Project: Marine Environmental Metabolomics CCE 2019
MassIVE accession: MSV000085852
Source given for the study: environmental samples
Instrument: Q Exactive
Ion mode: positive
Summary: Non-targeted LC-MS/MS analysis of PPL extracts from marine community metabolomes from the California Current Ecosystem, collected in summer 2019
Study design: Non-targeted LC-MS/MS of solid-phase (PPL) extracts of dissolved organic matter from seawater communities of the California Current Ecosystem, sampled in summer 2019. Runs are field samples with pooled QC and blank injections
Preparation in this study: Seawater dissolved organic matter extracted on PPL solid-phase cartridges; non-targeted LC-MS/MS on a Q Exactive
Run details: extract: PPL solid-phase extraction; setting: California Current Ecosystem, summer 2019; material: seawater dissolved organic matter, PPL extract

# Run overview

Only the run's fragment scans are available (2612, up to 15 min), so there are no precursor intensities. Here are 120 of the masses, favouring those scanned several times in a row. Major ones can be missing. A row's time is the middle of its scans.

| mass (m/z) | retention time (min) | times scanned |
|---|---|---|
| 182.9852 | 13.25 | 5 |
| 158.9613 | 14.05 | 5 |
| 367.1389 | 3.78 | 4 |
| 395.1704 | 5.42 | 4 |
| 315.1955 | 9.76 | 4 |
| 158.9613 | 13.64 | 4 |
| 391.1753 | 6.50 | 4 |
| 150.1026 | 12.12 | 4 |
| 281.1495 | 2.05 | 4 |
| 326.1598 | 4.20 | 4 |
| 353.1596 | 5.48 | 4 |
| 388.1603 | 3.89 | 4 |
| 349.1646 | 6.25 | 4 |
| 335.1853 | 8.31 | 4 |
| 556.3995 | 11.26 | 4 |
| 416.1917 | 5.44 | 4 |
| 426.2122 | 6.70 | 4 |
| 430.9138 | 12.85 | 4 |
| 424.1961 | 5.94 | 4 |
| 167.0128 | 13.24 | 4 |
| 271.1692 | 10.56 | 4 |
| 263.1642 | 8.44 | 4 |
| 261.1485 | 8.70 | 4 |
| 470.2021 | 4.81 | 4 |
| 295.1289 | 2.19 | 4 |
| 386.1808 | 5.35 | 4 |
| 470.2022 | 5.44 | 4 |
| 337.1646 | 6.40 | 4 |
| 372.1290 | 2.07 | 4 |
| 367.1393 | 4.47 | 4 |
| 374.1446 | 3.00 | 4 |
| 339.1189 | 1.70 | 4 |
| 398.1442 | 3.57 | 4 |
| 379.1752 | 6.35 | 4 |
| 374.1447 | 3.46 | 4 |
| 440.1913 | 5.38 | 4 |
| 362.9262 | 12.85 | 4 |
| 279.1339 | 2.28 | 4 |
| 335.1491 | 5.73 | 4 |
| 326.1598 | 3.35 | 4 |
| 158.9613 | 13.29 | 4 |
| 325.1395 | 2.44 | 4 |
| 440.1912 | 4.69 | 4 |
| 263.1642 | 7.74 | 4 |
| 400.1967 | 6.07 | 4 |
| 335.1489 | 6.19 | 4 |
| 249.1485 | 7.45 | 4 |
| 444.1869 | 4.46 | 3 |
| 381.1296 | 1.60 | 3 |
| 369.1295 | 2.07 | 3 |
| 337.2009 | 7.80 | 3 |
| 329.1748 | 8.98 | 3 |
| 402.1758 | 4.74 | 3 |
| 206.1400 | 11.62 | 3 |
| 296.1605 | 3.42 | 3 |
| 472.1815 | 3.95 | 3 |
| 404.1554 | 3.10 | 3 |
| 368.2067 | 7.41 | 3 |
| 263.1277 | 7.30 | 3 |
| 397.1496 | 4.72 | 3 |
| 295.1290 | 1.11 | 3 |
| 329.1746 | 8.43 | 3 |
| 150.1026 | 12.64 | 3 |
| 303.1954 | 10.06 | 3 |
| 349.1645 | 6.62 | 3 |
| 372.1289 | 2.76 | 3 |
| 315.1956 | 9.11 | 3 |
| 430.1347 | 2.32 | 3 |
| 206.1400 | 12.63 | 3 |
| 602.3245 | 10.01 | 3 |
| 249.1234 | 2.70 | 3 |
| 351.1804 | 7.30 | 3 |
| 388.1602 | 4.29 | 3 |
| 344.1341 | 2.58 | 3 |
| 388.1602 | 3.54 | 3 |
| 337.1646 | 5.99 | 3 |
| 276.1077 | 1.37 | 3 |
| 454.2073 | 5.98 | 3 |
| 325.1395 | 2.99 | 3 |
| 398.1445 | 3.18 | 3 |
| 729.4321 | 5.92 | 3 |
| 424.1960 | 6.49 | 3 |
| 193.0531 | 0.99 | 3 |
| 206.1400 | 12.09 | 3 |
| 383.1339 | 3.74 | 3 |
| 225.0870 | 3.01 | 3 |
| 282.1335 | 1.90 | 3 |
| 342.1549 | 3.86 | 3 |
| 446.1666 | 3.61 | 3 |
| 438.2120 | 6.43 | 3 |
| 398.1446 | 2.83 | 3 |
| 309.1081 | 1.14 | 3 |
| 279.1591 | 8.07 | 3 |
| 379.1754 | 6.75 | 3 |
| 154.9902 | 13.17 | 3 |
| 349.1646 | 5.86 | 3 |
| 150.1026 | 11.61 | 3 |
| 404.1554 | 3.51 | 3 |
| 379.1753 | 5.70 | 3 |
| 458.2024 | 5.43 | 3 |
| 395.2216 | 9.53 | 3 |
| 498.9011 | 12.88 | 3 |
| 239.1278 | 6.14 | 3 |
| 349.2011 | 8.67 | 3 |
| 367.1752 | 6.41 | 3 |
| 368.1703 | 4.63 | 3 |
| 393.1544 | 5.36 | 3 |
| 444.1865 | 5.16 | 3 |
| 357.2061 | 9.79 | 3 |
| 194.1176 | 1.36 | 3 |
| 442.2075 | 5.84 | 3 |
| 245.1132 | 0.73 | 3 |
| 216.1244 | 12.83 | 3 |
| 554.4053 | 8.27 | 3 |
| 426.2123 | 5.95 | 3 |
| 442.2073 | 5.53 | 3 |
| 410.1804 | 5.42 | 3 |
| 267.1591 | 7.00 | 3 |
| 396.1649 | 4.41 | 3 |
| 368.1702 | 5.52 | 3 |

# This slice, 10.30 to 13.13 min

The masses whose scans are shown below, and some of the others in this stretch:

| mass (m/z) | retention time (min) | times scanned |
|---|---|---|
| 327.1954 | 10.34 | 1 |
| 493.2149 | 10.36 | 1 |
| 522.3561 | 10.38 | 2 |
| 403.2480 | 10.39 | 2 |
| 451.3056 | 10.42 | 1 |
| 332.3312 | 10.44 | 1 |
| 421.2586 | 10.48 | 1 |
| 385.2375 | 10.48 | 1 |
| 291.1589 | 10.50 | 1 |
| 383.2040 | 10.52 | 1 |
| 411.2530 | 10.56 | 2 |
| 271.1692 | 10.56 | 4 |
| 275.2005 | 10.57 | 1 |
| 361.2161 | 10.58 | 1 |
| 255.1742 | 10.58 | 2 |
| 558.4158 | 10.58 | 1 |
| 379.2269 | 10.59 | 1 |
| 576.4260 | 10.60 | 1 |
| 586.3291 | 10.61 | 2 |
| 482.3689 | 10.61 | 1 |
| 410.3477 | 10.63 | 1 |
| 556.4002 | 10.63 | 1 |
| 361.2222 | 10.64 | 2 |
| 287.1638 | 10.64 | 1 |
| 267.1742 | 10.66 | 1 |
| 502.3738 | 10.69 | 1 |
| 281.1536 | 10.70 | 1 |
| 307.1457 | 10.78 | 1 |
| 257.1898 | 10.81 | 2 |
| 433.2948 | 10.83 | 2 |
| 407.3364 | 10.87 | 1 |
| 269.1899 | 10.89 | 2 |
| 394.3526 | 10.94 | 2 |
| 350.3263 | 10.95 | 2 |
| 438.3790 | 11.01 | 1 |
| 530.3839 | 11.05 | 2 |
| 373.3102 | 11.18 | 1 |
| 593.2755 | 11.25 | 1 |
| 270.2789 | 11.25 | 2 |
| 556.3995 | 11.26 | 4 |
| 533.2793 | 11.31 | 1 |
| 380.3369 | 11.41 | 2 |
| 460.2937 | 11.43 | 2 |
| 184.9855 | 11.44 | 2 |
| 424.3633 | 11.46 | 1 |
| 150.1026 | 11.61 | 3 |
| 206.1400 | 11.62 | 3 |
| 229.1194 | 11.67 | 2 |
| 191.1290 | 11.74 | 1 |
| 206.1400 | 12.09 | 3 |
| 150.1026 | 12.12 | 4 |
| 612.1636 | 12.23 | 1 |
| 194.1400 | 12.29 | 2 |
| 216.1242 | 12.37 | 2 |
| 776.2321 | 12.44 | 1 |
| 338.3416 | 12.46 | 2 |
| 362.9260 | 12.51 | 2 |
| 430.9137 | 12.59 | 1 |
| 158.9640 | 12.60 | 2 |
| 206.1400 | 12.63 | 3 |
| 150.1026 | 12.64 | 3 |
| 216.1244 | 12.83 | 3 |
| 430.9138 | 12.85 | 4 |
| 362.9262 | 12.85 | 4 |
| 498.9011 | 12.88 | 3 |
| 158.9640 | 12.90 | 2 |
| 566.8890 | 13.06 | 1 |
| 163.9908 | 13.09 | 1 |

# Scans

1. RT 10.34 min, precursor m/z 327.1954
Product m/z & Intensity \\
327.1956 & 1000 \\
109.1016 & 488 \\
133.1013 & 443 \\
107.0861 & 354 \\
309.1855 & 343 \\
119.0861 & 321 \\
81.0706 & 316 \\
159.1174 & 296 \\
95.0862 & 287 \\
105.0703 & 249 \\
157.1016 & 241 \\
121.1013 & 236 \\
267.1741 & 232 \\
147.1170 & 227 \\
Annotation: Composition C21H27O3+; not identified further. (p = 1.00).
Assigned peaks: m/z 81.0706 C6H9+ | m/z 95.0862 C7H11+ | m/z 105.0703 C8H9+ | m/z 107.0861 C8H11+ | m/z 109.1016 C8H13+ | m/z 119.0861 C9H11+ | m/z 147.1170 C11H15+ | m/z 267.1741 C19H23O+ loss of C2H4O2 | m/z 309.1855 C21H25O2+ loss of H2O | m/z 327.1956 precursor

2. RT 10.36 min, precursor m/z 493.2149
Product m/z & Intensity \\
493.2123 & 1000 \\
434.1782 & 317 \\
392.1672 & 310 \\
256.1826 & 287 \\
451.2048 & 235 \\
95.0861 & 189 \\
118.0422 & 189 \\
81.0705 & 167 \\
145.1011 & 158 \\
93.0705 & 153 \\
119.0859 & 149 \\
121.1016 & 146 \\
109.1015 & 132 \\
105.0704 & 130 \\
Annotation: Losses from the precursor: C2H2O to 451.2048. Low-mass fragments fit 119.0859 C9H11+, 109.1015 C8H13+, 105.0704 C8H9+, 95.0861 C7H11+, 93.0705 C7H9+, 81.0705 C6H9+.

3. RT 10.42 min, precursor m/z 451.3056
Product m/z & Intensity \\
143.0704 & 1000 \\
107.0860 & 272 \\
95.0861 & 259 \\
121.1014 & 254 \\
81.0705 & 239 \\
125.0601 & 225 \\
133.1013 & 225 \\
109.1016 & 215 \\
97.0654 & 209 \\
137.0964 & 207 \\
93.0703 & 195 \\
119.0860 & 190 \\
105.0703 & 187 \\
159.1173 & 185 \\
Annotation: Composition C26H43O6+; not identified further. (p = 0.97).
Assigned peaks: m/z 81.0705 C6H9+ | m/z 93.0703 C7H9+ | m/z 95.0861 C7H11+ | m/z 97.0654 C6H9O+ | m/z 105.0703 C8H9+ | m/z 107.0860 C8H11+ | m/z 109.1016 C8H13+ | m/z 119.0860 C9H11+ | m/z 125.0601 C7H9O2+ | m/z 137.0964 C9H13O+ | m/z 143.0704 C7H11O3+

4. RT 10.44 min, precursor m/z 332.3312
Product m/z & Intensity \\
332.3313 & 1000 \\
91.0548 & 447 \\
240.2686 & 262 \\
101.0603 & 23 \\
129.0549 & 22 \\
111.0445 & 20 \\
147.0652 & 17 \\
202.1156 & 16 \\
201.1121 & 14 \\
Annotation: Benzyl-dimethyl-tetradecylammonium, CCCCCCCCCCCCCC[N+](C)(C)Cc1ccccc1 or a close isomer (C23H42N, [M]+). (p = 0.96). Class: Benzene and substituted derivatives.
Assigned peaks: m/z 91.0548 C7H7+ | m/z 240.2686 C16H34N+ loss of C7H8 | m/z 332.3313 precursor

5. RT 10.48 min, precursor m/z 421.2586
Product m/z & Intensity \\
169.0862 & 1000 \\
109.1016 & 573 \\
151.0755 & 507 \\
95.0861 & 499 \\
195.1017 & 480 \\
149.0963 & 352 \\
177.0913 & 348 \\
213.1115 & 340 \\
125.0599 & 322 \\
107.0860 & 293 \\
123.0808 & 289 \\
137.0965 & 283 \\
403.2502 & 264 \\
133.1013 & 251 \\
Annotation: Composition C24H37O6+; not identified further. (p = 1.00).
Assigned peaks: m/z 95.0861 C7H11+ | m/z 107.0860 C8H11+ | m/z 109.1016 C8H13+ | m/z 123.0808 C8H11O+ | m/z 125.0599 C7H9O2+ | m/z 137.0965 C9H13O+ | m/z 149.0963 C10H13O+ | m/z 151.0755 C9H11O2+ | m/z 169.0862 C9H13O3+ | m/z 177.0913 C11H13O2+ | m/z 195.1017 C11H15O3+

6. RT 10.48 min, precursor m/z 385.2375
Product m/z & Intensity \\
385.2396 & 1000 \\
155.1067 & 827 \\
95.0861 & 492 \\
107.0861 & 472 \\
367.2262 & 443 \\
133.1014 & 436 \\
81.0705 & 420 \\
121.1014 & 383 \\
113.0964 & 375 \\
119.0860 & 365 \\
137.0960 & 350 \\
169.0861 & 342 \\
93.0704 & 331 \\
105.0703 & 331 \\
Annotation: Composition C24H33O4+; not identified further. (p = 1.00).
Assigned peaks: m/z 81.0705 C6H9+ | m/z 93.0704 C7H9+ | m/z 95.0861 C7H11+ | m/z 105.0703 C8H9+ | m/z 107.0861 C8H11+ | m/z 113.0964 C7H13O+ | m/z 119.0860 C9H11+ | m/z 137.0960 C9H13O+ | m/z 155.1067 C9H15O2+ | m/z 169.0861 C9H13O3+ | m/z 385.2396 precursor

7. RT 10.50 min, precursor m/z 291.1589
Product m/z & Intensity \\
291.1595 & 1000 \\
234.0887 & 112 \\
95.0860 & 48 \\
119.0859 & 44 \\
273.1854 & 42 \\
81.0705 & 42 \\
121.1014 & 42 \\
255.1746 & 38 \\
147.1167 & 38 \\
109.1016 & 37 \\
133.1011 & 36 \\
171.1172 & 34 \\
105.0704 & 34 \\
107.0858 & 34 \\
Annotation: C17H23O4+; most likely C17H22O4 as [M+H]+. No structure assigned. (p = 0.95).
Assigned peaks: m/z 81.0705 C6H9+ | m/z 95.0860 C7H11+ | m/z 105.0704 C8H9+ | m/z 107.0858 C8H11+ | m/z 109.1016 C8H13+ | m/z 119.0859 C9H11+ | m/z 147.1167 C11H15+ | m/z 171.1172 C13H15+ | m/z 234.0887 C13H14O4+• | m/z 291.1595 precursor

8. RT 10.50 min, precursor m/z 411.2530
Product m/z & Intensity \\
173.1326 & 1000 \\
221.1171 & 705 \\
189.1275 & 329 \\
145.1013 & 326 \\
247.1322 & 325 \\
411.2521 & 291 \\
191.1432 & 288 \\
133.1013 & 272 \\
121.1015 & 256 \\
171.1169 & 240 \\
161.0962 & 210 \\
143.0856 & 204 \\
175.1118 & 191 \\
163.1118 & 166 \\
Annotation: Composition C26H35O4+; not identified further. (p = 0.94).
Assigned peaks: m/z 143.0856 C11H11+ | m/z 163.1118 C11H15O+ | m/z 171.1169 C13H15+ | m/z 173.1326 C13H17+ | m/z 175.1118 C12H15O+ | m/z 189.1275 C13H17O+ | m/z 191.1432 C13H19O+ | m/z 221.1171 C13H17O3+ | m/z 411.2521 precursor

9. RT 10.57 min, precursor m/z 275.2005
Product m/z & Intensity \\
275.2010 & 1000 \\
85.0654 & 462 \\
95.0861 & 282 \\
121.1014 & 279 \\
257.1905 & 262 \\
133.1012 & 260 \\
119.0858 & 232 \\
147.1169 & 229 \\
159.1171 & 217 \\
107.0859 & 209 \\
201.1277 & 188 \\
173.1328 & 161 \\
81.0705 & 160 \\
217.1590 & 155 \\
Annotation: Composition C18H27O2+; not identified further. (p = 1.00).
Assigned peaks: m/z 81.0705 C6H9+ | m/z 85.0654 C5H9O+ | m/z 95.0861 C7H11+ | m/z 107.0859 C8H11+ | m/z 119.0858 C9H11+ | m/z 147.1169 C11H15+ | m/z 173.1328 C13H17+ | m/z 201.1277 C14H17O+ loss of C4H10O | m/z 217.1590 C15H21O+ loss of C3H6O | m/z 257.1905 C18H25O+ loss of H2O | m/z 275.2010 precursor

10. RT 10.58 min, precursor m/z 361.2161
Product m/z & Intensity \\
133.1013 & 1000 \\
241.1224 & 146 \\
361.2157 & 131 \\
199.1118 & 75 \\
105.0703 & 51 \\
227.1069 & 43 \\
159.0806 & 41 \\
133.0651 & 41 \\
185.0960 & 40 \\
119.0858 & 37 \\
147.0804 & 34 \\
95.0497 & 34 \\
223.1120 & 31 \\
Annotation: Composition C25H29O2+; not identified further. Another ion of the same compound would help confirm this. (p = 0.97).
Assigned peaks: m/z 105.0703 C8H9+ | m/z 133.0651 C9H9O+ | m/z 159.0806 C11H11O+ | m/z 199.1118 C14H15O+ | m/z 227.1069 C15H15O2+ | m/z 241.1224 C16H17O2+ | m/z 361.2157 precursor

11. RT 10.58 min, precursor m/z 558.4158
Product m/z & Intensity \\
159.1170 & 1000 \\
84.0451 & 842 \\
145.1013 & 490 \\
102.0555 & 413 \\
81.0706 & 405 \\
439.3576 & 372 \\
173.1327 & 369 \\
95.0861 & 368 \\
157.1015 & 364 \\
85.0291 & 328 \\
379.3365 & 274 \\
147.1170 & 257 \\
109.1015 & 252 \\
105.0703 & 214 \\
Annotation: Composition C34H56NO5+; not identified further. (p = 0.96).
Assigned peaks: m/z 81.0706 C6H9+ | m/z 84.0451 C4H6NO+ | m/z 85.0291 C4H5O2+ | m/z 95.0861 C7H11+ | m/z 102.0555 C4H8NO2+ | m/z 105.0703 C8H9+ | m/z 109.1015 C8H13+ | m/z 147.1170 C11H15+ | m/z 173.1327 C13H17+ | m/z 379.3365 C28H43+ | m/z 439.3576 C30H47O2+

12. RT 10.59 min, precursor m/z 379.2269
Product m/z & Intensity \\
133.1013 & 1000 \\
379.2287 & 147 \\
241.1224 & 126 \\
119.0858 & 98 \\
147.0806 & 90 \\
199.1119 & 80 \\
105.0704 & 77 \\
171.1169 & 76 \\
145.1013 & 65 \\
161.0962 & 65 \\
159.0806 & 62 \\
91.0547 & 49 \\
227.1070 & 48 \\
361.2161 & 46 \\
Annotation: Composition C25H31O3+; not identified further. (p = 0.99).
Assigned peaks: m/z 91.0547 C7H7+ | m/z 105.0704 C8H9+ | m/z 119.0858 C9H11+ | m/z 147.0806 C10H11O+ | m/z 159.0806 C11H11O+ | m/z 171.1169 C13H15+ | m/z 199.1119 C14H15O+ | m/z 227.1070 C15H15O2+ | m/z 241.1224 C16H17O2+ | m/z 361.2161 C25H29O2+ loss of H2O | m/z 379.2287 precursor

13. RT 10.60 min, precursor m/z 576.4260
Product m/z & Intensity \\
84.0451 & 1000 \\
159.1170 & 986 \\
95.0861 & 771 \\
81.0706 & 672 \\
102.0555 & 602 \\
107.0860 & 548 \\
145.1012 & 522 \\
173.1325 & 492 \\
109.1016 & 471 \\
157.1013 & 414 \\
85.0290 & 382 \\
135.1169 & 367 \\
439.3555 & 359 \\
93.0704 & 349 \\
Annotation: Composition C34H58NO6+; not identified further. (p = 0.99).
Assigned peaks: m/z 81.0706 C6H9+ | m/z 84.0451 C4H6NO+ | m/z 85.0290 C4H5O2+ | m/z 93.0704 C7H9+ | m/z 95.0861 C7H11+ | m/z 102.0555 C4H8NO2+ | m/z 107.0860 C8H11+ | m/z 109.1016 C8H13+ | m/z 135.1169 C10H15+ | m/z 173.1325 C13H17+

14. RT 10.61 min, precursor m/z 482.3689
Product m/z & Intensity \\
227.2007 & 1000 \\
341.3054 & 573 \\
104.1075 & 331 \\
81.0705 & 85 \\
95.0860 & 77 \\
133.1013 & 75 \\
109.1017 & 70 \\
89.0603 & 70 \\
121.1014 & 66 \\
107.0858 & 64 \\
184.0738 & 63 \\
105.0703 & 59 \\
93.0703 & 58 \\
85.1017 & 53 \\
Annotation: Composition C24H52NO8+; not identified further. (p = 0.97). Class: Fatty Acyls.
Assigned peaks: m/z 81.0705 C6H9+ | m/z 85.1017 C6H13+ | m/z 89.0603 C4H9O2+ | m/z 93.0703 C7H9+ | m/z 95.0860 C7H11+ | m/z 105.0703 C8H9+ | m/z 107.0858 C8H11+ | m/z 109.1017 C8H13+ | m/z 227.2007 C14H27O2+ | m/z 341.3054 C21H41O3+

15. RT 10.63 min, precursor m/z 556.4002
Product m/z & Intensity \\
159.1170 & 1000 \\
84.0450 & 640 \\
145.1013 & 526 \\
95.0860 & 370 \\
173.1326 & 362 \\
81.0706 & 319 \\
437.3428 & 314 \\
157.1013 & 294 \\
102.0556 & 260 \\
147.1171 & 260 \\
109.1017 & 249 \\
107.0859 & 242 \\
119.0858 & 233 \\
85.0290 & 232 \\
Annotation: Composition C34H54NO5+; not identified further. (p = 0.99).
Assigned peaks: m/z 81.0706 C6H9+ | m/z 84.0450 C4H6NO+ | m/z 85.0290 C4H5O2+ | m/z 95.0860 C7H11+ | m/z 102.0556 C4H8NO2+ | m/z 107.0859 C8H11+ | m/z 109.1017 C8H13+ | m/z 119.0858 C9H11+ | m/z 147.1171 C11H15+ | m/z 173.1326 C13H17+ | m/z 437.3428 C30H45O2+

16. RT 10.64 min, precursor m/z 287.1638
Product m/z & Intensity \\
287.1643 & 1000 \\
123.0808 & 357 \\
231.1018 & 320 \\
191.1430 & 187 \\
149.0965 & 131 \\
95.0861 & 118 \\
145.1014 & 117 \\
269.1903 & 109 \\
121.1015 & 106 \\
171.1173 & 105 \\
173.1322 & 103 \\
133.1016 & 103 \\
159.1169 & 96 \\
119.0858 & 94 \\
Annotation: Composition C18H23O3+; not identified further. (p = 0.94).
Assigned peaks: m/z 95.0861 C7H11+ | m/z 119.0858 C9H11+ | m/z 123.0808 C8H11O+ | m/z 149.0965 C10H13O+ | m/z 171.1173 C13H15+ | m/z 173.1322 C13H17+ | m/z 191.1430 C13H19O+ loss of C5H4O2 | m/z 231.1018 C14H15O3+ loss of C4H8 | m/z 287.1643 precursor

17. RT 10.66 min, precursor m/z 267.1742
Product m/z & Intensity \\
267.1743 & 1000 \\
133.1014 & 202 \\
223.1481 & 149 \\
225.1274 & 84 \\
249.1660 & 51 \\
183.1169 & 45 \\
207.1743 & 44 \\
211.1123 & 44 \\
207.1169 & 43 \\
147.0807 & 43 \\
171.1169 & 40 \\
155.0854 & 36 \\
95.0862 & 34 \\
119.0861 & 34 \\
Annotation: Composition C19H23O+; not identified further. (p = 1.00).
Assigned peaks: m/z 95.0862 C7H11+ | m/z 119.0861 C9H11+ | m/z 147.0807 C10H11O+ | m/z 155.0854 C12H11+ | m/z 171.1169 C13H15+ loss of C6H8O | m/z 183.1169 C14H15+ loss of C5H8O | m/z 207.1169 C16H15+ loss of C3H8O | m/z 211.1123 C15H15O+ loss of C4H8 | m/z 223.1481 C17H19+ loss of C2H4O | m/z 225.1274 C16H17O+ loss of C3H6 | m/z 267.1743 precursor

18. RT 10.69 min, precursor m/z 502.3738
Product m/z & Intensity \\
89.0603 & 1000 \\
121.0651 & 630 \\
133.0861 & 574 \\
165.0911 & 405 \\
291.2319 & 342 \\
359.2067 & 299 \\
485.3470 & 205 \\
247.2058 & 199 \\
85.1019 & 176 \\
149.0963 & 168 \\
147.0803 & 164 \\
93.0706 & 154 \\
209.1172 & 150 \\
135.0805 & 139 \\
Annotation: Composition C27H52NO7+; not identified further. (p = 1.00). Class: Benzene and substituted derivatives.
Assigned peaks: m/z 85.1019 C6H13+ | m/z 93.0706 C7H9+ | m/z 121.0651 C8H9O+ | m/z 135.0805 C9H11O+ | m/z 147.0803 C10H11O+ | m/z 149.0963 C10H13O+ | m/z 165.0911 C10H13O2+ | m/z 209.1172 C12H17O3+ | m/z 247.2058 C17H27O+ | m/z 359.2067 C18H31O7+ | m/z 485.3470 C27H49O7+ loss of NH3

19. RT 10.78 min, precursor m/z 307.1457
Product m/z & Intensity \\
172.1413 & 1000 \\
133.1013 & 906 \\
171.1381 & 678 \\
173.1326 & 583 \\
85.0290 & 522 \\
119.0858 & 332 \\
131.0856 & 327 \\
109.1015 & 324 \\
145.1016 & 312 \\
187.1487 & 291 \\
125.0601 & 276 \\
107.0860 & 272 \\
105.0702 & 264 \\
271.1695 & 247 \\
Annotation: Tentative composition C19H24KO+. Another ion of the same compound would help confirm this. (p = 0.65).
Assigned peaks: m/z 105.0702 C8H9+ | m/z 107.0860 C8H11+ | m/z 109.1015 C8H13+ | m/z 119.0858 C9H11+ | m/z 131.0856 C10H11+ | m/z 173.1326 C13H17+ | m/z 187.1487 C14H19+

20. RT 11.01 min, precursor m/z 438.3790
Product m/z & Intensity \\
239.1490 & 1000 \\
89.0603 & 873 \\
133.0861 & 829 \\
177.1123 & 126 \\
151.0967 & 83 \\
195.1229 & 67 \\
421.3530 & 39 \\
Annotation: C23H52NO6+; most likely C23H48O6 as [M+NH4]+. No structure assigned. (p = 0.89). Class: Organooxygen compounds.
Structure candidates for C23H48O6 [M+NH4]+, most likely first: 2-[2-[2-[2-(2-tridecoxyethoxy)ethoxy]ethoxy]ethoxy]ethanol, CCCCCCCCCCCCCOCCOCCOCCOCCOCCO (0.20) | CCCCCCCCCCCC(C)OCCOCCOCCOCCOCCO (in silico) (0.11) | none of these (0.69)
Assigned peaks: m/z 151.0967 C6H15O4+ | m/z 195.1229 C8H19O5+ | m/z 239.1490 C10H23O6+

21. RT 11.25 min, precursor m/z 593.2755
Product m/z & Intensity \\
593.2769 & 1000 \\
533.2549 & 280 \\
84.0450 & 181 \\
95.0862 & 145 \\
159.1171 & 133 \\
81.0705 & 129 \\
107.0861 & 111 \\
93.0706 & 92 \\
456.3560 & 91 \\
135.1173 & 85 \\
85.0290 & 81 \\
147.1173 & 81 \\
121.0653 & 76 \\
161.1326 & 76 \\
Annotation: Losses from the precursor: C2H4O2 to 533.2549. Low-mass fragments fit 161.1326 C12H17+, 147.1173 C11H15+, 135.1173 C10H15+, 121.0653 C8H9O+, 107.0861 C8H11+, 85.0290 C4H5O2+, 84.0450 C4H6NO+, 81.0705 C6H9+. Often a marker: 84.0450 (glutamate or glutamine fragment); isomers are possible.

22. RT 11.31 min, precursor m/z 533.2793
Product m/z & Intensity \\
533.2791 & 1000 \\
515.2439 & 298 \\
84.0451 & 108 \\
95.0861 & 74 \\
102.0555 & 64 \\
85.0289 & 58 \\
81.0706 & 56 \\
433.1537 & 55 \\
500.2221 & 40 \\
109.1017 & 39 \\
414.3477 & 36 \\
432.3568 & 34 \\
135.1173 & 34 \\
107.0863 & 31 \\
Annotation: Tentative composition C35H37N2O3+. A better scan would help confirm this.

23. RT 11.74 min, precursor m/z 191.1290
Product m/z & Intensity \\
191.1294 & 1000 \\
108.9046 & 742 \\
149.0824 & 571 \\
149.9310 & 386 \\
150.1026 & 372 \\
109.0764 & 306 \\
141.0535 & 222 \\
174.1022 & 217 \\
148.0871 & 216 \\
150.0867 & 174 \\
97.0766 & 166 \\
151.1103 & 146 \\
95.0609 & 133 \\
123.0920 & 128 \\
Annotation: Tentative composition C10H15N4+. (p = 0.55).
Assigned peaks: m/z 95.0609 C5H7N2+ loss of C5H8N2 | m/z 97.0766 C5H9N2+ loss of C5H6N2 | m/z 109.0764 C6H9N2+ loss of C4H6N2 | m/z 123.0920 C7H11N2+ loss of C3H4N2 | m/z 148.0871 C8H10N3+ loss of C2H5N | m/z 149.0824 C7H9N4+ loss of C3H6 | m/z 150.1026 C8H12N3+ loss of C2H3N | m/z 151.1103 C8H13N3+• | m/z 174.1022 C10H12N3+ loss of NH3 | m/z 191.1294 precursor

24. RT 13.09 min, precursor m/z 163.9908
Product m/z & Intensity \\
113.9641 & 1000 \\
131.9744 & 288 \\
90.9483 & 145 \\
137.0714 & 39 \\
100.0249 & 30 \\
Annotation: Reads as inorganic or metal-containing ion. (p = 0.80)

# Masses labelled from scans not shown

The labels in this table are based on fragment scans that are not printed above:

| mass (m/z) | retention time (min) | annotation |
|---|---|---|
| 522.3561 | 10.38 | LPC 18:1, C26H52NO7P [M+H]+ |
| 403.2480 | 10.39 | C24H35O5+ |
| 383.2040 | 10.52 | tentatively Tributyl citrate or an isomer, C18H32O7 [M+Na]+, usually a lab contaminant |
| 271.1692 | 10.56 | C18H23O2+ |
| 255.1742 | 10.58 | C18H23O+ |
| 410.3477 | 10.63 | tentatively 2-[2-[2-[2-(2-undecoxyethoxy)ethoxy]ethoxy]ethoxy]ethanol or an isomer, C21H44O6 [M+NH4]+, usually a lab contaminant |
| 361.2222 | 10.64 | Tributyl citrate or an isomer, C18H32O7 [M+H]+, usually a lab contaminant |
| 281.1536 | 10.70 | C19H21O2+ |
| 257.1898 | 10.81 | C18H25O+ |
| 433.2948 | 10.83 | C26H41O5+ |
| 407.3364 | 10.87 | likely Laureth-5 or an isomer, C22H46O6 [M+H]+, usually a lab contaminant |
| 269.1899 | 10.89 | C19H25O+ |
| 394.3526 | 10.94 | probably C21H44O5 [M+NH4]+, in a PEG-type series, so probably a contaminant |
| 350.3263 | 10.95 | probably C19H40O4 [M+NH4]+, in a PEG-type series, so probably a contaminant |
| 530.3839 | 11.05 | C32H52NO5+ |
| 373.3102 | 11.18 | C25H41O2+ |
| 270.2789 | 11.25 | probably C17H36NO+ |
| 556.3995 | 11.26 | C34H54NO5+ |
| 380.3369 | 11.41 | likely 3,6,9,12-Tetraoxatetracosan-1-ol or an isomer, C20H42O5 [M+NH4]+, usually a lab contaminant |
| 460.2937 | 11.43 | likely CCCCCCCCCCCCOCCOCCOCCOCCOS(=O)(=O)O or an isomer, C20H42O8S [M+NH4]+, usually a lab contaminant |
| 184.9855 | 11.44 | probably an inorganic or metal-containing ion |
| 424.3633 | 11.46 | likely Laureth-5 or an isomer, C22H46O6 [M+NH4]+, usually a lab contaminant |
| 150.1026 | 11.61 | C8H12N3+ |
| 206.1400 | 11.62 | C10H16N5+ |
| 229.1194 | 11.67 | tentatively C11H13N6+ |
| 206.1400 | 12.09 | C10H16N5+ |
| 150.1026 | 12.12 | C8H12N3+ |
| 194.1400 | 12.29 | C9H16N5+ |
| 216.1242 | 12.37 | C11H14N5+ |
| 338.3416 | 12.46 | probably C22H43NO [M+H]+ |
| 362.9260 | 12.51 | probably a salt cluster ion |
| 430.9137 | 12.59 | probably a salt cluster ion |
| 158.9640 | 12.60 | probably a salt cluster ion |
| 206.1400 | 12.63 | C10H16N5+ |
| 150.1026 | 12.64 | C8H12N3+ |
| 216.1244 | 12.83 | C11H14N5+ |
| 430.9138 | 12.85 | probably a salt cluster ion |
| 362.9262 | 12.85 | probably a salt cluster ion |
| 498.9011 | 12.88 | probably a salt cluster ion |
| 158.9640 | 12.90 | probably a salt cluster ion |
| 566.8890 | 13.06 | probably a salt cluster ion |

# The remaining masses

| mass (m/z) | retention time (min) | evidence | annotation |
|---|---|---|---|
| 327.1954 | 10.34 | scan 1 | C21H27O3+ |
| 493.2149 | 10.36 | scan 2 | unknown |
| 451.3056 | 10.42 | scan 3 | C26H43O6+ |
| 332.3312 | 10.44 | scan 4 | Benzyl-dimethyl-tetradecylammonium or an isomer, C23H42N [M]+, usually a lab contaminant |
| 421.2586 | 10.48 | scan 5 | C24H37O6+ |
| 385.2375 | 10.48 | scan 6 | C24H33O4+ |
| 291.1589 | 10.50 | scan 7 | probably C17H22O4 [M+H]+ |
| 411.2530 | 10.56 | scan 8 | C26H35O4+ |
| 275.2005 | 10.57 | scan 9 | C18H27O2+ |
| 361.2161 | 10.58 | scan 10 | probably C25H29O2+ |
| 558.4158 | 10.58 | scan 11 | C34H56NO5+ |
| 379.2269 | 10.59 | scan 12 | C25H31O3+ |
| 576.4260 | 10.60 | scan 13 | C34H58NO6+ |
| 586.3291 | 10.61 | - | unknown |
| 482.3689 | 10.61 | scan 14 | C24H52NO8+ |
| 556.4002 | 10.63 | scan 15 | C34H54NO5+ |
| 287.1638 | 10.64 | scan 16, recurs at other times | C18H23O3+ (perhaps background, or a peak's tail) |
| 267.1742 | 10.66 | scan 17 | C19H23O+ |
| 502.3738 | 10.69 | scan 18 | C27H52NO7+ |
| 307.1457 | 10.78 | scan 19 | tentatively C19H24KO+ |
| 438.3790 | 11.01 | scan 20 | probably C23H48O6 [M+NH4]+, in a PEG-type series, so probably a contaminant |
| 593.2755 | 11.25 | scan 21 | unknown |
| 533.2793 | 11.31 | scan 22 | tentatively C35H37N2O3+ |
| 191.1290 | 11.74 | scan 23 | tentatively C10H15N4+ |
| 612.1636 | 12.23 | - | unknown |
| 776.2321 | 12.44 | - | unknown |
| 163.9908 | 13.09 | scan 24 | probably an inorganic or metal-containing ion |